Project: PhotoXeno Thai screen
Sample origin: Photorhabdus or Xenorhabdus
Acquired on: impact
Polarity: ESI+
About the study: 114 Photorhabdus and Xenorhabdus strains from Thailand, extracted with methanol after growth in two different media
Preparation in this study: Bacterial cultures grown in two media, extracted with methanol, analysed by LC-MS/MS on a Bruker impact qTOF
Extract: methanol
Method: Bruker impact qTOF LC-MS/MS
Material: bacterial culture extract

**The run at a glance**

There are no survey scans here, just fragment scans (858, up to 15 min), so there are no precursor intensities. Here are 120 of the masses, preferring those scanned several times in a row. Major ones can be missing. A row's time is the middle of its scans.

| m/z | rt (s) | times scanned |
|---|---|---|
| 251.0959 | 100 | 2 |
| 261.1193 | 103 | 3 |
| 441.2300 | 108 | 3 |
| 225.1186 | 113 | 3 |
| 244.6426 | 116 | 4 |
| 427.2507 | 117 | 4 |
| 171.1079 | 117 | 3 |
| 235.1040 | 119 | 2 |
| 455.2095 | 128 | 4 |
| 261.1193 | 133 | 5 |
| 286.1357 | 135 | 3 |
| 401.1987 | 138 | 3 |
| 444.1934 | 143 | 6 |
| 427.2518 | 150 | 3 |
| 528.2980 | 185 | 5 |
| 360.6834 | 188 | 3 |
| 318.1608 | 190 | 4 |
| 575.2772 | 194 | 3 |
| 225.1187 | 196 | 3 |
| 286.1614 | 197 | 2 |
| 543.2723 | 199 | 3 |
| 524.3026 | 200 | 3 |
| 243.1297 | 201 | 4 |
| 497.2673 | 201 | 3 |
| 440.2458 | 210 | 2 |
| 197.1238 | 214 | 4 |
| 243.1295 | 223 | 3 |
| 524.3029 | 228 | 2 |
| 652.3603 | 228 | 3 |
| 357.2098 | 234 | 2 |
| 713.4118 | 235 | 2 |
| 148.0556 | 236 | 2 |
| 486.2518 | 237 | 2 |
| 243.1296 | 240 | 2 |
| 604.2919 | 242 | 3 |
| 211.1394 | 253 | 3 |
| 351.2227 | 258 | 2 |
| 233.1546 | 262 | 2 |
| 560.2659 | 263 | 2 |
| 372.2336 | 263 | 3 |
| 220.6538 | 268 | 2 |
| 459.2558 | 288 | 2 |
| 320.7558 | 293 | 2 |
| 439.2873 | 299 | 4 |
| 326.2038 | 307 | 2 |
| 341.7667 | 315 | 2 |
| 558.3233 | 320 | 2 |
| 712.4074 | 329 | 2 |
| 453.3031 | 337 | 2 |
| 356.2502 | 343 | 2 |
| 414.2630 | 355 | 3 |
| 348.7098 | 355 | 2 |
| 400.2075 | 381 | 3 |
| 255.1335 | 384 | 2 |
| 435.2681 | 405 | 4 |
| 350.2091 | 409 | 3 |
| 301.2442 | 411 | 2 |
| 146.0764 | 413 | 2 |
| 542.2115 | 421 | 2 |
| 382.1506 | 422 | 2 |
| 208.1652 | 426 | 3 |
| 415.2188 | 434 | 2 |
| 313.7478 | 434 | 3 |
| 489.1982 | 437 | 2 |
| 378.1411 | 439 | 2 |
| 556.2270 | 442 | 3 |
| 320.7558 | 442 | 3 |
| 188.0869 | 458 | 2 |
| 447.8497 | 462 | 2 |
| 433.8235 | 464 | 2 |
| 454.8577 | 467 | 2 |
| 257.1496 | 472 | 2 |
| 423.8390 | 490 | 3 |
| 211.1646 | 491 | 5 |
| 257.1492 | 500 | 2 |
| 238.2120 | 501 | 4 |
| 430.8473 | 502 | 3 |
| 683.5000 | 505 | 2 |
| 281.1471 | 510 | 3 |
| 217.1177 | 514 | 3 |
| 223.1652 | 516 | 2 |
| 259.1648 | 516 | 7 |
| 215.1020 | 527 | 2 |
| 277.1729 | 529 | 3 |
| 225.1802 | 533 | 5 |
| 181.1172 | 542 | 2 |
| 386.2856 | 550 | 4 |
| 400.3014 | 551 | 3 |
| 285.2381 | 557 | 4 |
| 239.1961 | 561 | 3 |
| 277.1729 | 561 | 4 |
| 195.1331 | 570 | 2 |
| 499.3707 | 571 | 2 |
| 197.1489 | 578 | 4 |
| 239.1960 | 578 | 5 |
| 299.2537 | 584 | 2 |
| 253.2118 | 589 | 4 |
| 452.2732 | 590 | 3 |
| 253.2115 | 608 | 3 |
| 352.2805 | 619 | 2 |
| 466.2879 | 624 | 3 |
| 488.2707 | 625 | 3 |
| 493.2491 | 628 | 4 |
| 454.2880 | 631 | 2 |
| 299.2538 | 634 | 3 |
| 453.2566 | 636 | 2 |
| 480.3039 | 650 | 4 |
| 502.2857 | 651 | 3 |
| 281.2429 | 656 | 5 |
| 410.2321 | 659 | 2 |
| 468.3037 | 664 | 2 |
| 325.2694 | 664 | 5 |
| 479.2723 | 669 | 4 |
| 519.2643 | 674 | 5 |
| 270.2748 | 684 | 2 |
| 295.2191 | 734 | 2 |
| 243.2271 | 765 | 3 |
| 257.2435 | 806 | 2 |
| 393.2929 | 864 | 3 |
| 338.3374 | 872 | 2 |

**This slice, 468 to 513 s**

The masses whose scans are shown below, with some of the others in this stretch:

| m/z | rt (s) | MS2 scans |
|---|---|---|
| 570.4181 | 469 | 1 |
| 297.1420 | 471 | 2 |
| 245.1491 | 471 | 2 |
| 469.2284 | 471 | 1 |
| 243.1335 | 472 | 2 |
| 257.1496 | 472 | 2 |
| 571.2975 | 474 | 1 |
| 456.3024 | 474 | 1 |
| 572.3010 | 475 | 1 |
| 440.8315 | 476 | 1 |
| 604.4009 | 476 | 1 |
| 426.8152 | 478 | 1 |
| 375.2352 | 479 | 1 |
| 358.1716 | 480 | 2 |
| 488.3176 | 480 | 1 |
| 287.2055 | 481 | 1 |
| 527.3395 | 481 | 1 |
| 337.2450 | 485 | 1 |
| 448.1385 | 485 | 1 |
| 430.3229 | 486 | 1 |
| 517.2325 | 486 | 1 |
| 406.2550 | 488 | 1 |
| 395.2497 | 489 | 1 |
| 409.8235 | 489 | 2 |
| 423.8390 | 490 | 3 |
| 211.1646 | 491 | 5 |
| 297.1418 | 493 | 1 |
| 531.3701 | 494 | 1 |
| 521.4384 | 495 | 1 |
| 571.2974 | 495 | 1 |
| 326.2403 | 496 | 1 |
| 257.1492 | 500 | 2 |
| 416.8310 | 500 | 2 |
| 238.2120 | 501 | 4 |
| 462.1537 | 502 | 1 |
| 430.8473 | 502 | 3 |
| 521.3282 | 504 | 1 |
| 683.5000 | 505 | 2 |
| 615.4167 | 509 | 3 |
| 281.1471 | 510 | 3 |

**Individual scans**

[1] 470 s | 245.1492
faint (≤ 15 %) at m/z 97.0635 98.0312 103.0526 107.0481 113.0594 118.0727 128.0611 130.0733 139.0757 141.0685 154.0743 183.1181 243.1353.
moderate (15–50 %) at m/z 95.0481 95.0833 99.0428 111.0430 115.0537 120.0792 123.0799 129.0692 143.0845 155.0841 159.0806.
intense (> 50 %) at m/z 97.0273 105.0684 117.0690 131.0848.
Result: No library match. Ranked ion formulas (unconfirmed): C16H21O2+ 0.32.

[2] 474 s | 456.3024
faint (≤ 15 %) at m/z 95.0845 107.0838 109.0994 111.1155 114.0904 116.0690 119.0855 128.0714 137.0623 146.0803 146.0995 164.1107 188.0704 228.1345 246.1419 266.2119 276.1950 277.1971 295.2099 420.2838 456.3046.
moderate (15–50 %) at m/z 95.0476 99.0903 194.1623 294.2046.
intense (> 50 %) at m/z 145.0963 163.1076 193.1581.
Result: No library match. Ranked ion formulas (unconfirmed): C23H42N3O6+ 0.52. Top candidate: [M+H]+ of C23H41N3O6. If C23H42N3O6+: assigned ions: 420.2838 C23H38N3O4+, 294.2046 C17H28NO3+, 277.1971 C14H29O5+, 276.1950 C17H26NO2+, 266.2119 C16H28NO2+, 246.1419 C10H20N3O4+, 193.1581 C13H21O+, 188.0704 C11H10NO2+, 163.1076 C6H15N2O3+, 146.0803 C6H12NO3+, 145.0963 C6H13N2O2+, 128.0714 C6H10NO2+, 119.0855 C9H11+, 116.0690 C5H10NO2+, 114.0904 C6H12NO+, 111.1155 C8H15+, 109.0994 C8H13+, 107.0838 C8H11+, 99.0903 C5H11N2+, 95.0845 C7H11+, 95.0476 C6H7O+. Precursor loses 2 H2O to 420.2838.

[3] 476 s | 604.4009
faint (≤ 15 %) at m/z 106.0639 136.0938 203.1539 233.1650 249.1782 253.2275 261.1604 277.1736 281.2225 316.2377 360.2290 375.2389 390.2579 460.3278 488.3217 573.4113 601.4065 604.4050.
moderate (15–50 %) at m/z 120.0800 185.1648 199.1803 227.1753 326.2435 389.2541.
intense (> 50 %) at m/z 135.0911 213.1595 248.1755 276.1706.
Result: Ion C32H54N5O6+, likely [M+H]+ of C32H53N5O6; structure open. (p = 0.96).
Peak formulas, by exact mass:
- 604.4050: C32H54N5O6+ (precursor)
- 389.2541: C21H33N4O3+
- 375.2389: C20H31N4O3+
- 360.2290: C20H30N3O3+
- 316.2377: C19H30N3O+
- 253.2275: C15H29N2O+
- 248.1755: C14H22N3O+
- 233.1650: C14H21N2O+
- 227.1753: C12H23N2O2+
- 213.1595: C11H21N2O2+
- 203.1539: C13H19N2+
- 199.1803: C11H23N2O+
- 185.1648: C10H21N2O+
- 135.0911: C8H11N2+
- 120.0800: C8H10N+
- 106.0639: C7H8N+

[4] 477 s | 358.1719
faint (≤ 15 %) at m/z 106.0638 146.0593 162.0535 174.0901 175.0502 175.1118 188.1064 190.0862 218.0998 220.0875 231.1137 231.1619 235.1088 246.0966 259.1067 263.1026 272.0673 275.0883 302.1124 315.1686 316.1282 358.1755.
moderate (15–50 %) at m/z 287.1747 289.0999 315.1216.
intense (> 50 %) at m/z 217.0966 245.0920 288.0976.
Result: Likely metal adduct ion. (p = 0.56)

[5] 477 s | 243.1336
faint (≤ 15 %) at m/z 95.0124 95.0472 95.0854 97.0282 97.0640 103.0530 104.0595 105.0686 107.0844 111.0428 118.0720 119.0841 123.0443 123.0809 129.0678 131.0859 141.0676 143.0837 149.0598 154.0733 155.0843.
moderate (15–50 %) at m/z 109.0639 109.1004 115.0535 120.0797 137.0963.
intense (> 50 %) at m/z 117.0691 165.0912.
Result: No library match. Ranked ion formulas (unconfirmed): C11H19N2O4+ 0.23; C16H19O2+ 0.19.

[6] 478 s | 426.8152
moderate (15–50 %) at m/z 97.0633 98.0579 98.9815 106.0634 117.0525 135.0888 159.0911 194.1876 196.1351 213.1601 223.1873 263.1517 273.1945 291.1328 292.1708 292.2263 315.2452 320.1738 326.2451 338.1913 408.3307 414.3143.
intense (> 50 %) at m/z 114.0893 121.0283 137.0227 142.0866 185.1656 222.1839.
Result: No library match. No confident formula. By mass alone: 117.0525 C5H9O3+.

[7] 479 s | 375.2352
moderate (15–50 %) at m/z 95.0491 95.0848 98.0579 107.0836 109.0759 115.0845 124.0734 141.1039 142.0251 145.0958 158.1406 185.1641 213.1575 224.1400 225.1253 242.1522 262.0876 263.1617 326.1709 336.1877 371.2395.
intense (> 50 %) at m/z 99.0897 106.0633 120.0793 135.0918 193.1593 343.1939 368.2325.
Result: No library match. No confident formula. By mass alone: 115.0845 C5H11N2O+, 109.0759 C6H9N2+, 99.0897 C5H11N2+.

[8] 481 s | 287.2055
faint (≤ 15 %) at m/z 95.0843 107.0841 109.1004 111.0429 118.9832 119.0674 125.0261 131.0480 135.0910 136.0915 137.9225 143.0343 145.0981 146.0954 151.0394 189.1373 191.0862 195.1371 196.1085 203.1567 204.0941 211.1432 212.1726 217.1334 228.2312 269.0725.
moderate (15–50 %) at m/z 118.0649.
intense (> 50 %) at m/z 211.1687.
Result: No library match. Ranked ion formulas (unconfirmed): C13H27N4O3+ 0.15.

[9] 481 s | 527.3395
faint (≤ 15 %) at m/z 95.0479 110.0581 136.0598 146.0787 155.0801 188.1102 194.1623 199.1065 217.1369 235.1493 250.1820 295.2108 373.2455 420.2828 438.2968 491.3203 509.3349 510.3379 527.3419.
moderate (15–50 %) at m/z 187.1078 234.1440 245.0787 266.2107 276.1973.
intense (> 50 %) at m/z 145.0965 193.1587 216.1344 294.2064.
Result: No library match. No confident formula. Precursor loses 2 H2O to 491.3203. By mass alone: 146.0787 C6H12NO3+.

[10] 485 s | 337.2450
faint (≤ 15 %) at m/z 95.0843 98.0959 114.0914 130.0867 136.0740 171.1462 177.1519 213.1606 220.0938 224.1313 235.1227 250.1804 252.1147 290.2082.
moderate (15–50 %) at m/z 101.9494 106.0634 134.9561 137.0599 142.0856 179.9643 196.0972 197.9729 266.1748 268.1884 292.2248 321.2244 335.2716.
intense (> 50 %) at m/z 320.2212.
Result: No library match. No confident formula. Precursor loses NH3 to 320.2212, CH3NO to 292.2248. By mass alone: 98.0959 C6H12N+.

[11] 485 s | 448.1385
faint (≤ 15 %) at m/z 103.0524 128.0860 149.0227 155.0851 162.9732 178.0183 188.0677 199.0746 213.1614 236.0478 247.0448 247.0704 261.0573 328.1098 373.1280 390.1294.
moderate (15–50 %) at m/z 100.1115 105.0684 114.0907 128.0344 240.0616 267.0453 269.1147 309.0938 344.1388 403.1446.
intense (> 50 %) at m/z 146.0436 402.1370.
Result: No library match. Ranked ion formulas (unconfirmed): C22H26NO7S+ 0.31. Precursor loses CH2O2 to 402.1370. By mass alone: 100.1115 C6H14N+.

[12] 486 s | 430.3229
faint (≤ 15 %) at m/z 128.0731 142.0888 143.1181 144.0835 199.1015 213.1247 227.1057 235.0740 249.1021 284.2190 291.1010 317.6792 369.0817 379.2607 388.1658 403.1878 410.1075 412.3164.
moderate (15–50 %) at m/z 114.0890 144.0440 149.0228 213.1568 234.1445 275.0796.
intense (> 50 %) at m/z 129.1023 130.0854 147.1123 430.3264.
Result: Ion C22H44N3O5+, likely [M+H]+ of C22H43N3O5; structure open. A better scan would help confirm this. (p = 0.88).
Peak formulas, by exact mass:
- 430.3264: C22H44N3O5+ (precursor)
- 412.3164: C22H42N3O4+ (loss of H2O)
- 284.2190: C16H30NO3+
- 234.1445: C9H20N3O4+
- 227.1057: C15H15O2+
- 213.1568: C11H21N2O2+
- 149.0228: C8H5O3+
- 147.1123: C6H15N2O2+
- 144.0440: C9H6NO+
- 143.1181: C7H15N2O+
- 130.0854: C6H12NO2+
- 129.1023: C6H13N2O+
- 114.0890: C6H12NO+
Ranked candidates for C22H43N3O5 [M+H]+:
- CCCCCCCCCCCC(O)CC(=O)NCC(=O)NC(CCCCN)C(=O)O (in silico): 0.18
- not listed: 0.82

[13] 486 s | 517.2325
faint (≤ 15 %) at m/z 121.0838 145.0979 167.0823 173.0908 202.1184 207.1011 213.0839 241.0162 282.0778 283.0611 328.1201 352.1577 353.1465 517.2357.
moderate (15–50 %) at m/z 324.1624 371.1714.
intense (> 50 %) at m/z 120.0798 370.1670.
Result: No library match. Ranked ion formulas (unconfirmed): C27H37N2O6S+ 0.36; C23H37N2O11+ 0.12; C30H33N2O6+ 0.11.

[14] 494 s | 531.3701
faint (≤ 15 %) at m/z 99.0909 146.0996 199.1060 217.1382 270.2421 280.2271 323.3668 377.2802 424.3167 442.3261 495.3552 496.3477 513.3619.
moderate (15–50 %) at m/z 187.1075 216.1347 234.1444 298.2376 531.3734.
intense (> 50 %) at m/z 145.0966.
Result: Ion C26H51N4O7+, likely [M+H]+ of C26H50N4O7; structure open. (p = 0.93).
Peak formulas, by exact mass:
- 531.3734: C26H51N4O7+ (precursor)
- 513.3619: C26H49N4O6+ (loss of H2O)
- 495.3552: C26H47N4O5+ (loss of 2 H2O)
- 442.3261: C23H44N3O5+ (loss of C3H7NO2)
- 424.3167: C23H42N3O4+
- 323.3668: C23H47+
- 298.2376: C17H32NO3+
- 280.2271: C17H30NO2+
- 270.2421: C16H32NO2+
- 234.1444: C9H20N3O4+
- 199.1060: C9H15N2O3+
- 187.1075: C8H15N2O3+
- 145.0966: C6H13N2O2+
- 99.0909: C5H11N2+

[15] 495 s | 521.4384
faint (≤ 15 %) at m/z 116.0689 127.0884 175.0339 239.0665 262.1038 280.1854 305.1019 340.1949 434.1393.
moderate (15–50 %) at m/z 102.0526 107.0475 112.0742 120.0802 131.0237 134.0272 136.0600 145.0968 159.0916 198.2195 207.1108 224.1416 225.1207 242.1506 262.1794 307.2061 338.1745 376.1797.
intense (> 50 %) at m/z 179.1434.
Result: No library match. No confident formula. By mass alone: 116.0689 C5H10NO2+, 102.0526 C4H8NO2+.

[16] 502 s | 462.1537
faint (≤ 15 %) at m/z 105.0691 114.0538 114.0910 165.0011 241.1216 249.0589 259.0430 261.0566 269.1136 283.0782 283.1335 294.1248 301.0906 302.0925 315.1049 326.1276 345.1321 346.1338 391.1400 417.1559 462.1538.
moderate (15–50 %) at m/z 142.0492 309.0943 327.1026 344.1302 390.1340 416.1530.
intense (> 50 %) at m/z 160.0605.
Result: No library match. Ranked ion formulas (unconfirmed): C23H28NO7S+ 0.18.

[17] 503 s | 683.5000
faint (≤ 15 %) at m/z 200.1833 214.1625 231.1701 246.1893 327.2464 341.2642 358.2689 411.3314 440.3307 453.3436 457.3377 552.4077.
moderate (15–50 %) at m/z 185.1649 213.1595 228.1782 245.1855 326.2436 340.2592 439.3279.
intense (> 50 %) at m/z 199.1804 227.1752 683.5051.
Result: Ion C35H67N6O7+, likely [M+H]+ of C35H66N6O7; structure open. (p = 0.99).
Peak formulas, by exact mass:
- 683.5051: C35H67N6O7+ (precursor)
- 457.3377: C23H45N4O5+
- 453.3436: C24H45N4O4+
- 439.3279: C23H43N4O4+
- 245.1855: C12H25N2O3+
- 231.1701: C11H23N2O3+
- 227.1752: C12H23N2O2+
- 213.1595: C11H21N2O2+
- 199.1804: C11H23N2O+
- 185.1649: C10H21N2O+

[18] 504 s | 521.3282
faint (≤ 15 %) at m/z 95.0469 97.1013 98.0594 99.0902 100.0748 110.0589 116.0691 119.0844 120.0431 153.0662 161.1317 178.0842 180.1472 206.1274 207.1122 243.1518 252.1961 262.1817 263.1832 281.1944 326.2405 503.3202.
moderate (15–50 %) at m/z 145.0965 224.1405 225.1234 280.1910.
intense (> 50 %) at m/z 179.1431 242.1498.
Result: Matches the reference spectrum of *N=C(C(=O)NC1CC(O)CCNC(=O)C=CC(C)NC1=O)C(C)O with * = one 12:1 acyl chain: C27H44N4O6, ion [M+H]+. Double-bond position and branching are not determined.
Peak formulas, by exact mass:
- 503.3202: C27H43N4O5+ (loss of H2O)
- 280.1910: C16H26NO3+
- 262.1817: C16H24NO2+
- 252.1961: C15H26NO2+
- 207.1122: C11H15N2O2+
- 179.1431: C12H19O+
- 178.0842: C10H12NO2+
- 161.1317: C12H17+
- 153.0662: C7H9N2O2+
- 145.0965: C6H13N2O2+
- 119.0844: C9H11+
- 116.0691: C5H10NO2+
- 110.0589: C6H8NO+
- 100.0748: C5H10NO+
- 99.0902: C5H11N2+
- 98.0594: C5H8NO+
- 97.1013: C7H13+

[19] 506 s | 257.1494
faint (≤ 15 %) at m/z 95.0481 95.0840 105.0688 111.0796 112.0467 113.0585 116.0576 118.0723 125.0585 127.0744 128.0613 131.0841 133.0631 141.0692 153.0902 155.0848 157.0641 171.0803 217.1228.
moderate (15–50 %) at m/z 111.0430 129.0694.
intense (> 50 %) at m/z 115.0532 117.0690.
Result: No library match. Ranked ion formulas (unconfirmed): C17H21O2+ 0.29.

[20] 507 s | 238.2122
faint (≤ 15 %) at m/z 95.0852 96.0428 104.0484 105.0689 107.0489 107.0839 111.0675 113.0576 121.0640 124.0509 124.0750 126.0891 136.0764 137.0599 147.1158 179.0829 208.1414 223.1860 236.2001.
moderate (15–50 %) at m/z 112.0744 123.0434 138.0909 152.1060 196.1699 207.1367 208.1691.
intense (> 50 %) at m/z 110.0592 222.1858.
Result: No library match. Ranked ion formulas (unconfirmed): C15H28NO+ 0.21.

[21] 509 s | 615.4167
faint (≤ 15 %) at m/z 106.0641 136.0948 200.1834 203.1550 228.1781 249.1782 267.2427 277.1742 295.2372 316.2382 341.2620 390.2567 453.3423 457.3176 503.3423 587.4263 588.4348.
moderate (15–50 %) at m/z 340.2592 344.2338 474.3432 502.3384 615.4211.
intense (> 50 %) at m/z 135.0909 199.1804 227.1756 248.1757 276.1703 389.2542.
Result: [M+H]+ of C33H54N6O5; probably GameXPeptide F, CC(C)CC1NC(=O)C(Cc2ccc(N)cc2)NC(=O)C(CC(C)C)NC(=O)C(CC(C)C)NC(=O)C(CC(C)C)NC1=O or a near isomer. (p = 0.73). Likely class: Carboxylic acids and derivatives.
Peak formulas, by exact mass:
- 615.4211: C33H55N6O5+ (precursor)
- 587.4263: C32H55N6O4+ (loss of CO)
- 389.2542: C21H33N4O3+
- 344.2338: C20H30N3O2+
- 316.2382: C19H30N3O+
- 267.2427: C16H31N2O+
- 248.1757: C14H22N3O+
- 203.1550: C13H19N2+
- 199.1804: C11H23N2O+
- 135.0909: C8H11N2+
- 106.0641: C7H8N+

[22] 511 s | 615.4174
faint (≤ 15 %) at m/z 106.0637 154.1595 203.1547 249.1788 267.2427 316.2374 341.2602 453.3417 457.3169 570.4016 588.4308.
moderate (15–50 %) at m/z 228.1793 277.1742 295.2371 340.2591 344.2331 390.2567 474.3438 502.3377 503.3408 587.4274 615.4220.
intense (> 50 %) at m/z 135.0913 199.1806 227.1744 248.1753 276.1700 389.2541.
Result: [M+H]+ of C33H54N6O5; probably GameXPeptide F, CC(C)CC1NC(=O)C(Cc2ccc(N)cc2)NC(=O)C(CC(C)C)NC(=O)C(CC(C)C)NC(=O)C(CC(C)C)NC1=O or a near isomer. (p = 0.73). Likely class: Carboxylic acids and derivatives.
Peak formulas, by exact mass:
- 615.4220: C33H55N6O5+ (precursor)
- 587.4274: C32H55N6O4+ (loss of CO)
- 570.4016: C32H52N5O4+ (loss of CH3NO)
- 389.2541: C21H33N4O3+
- 344.2331: C20H30N3O2+
- 316.2374: C19H30N3O+
- 267.2427: C16H31N2O+
- 248.1753: C14H22N3O+
- 227.1744: C12H23N2O2+
- 203.1547: C13H19N2+
- 199.1806: C11H23N2O+
- 154.1595: C10H20N+
- 135.0913: C8H11N2+
- 106.0637: C7H8N+

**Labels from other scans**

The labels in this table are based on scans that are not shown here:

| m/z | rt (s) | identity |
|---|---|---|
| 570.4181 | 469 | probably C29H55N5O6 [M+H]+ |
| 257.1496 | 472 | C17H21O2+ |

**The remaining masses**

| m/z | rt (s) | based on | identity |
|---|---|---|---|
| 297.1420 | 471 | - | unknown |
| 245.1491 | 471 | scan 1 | unknown |
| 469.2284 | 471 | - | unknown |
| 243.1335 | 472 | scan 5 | unknown |
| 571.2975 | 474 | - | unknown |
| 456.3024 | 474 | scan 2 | unknown |
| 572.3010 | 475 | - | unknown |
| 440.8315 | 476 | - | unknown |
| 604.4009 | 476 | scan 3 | probably C32H53N5O6 [M+H]+ |
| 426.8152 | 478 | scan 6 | unknown |
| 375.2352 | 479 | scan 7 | unknown |
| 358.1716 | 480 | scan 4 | probably a metal adduct ion |
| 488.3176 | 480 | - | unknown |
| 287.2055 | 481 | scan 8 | unknown |
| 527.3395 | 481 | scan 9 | unknown |
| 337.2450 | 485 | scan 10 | unknown |
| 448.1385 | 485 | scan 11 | unknown |
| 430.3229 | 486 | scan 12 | probably C22H43N3O5 [M+H]+ |
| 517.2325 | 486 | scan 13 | unknown |
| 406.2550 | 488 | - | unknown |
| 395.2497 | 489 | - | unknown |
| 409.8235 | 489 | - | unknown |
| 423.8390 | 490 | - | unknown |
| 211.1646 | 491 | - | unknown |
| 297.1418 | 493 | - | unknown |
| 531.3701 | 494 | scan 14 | probably C26H50N4O7 [M+H]+ |
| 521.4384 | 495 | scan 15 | unknown |
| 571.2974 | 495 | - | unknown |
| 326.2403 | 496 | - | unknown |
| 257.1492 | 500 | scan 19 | unknown |
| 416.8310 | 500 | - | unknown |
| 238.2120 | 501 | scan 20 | unknown |
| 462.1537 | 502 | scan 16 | unknown |
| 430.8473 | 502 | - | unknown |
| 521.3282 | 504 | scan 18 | probably C27H44N4O6 [M+H]+ |
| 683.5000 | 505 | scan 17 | probably C35H66N6O7 [M+H]+ |
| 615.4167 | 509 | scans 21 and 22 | likely GameXPeptide F or an isomer, C33H54N6O5 [M+H]+ |
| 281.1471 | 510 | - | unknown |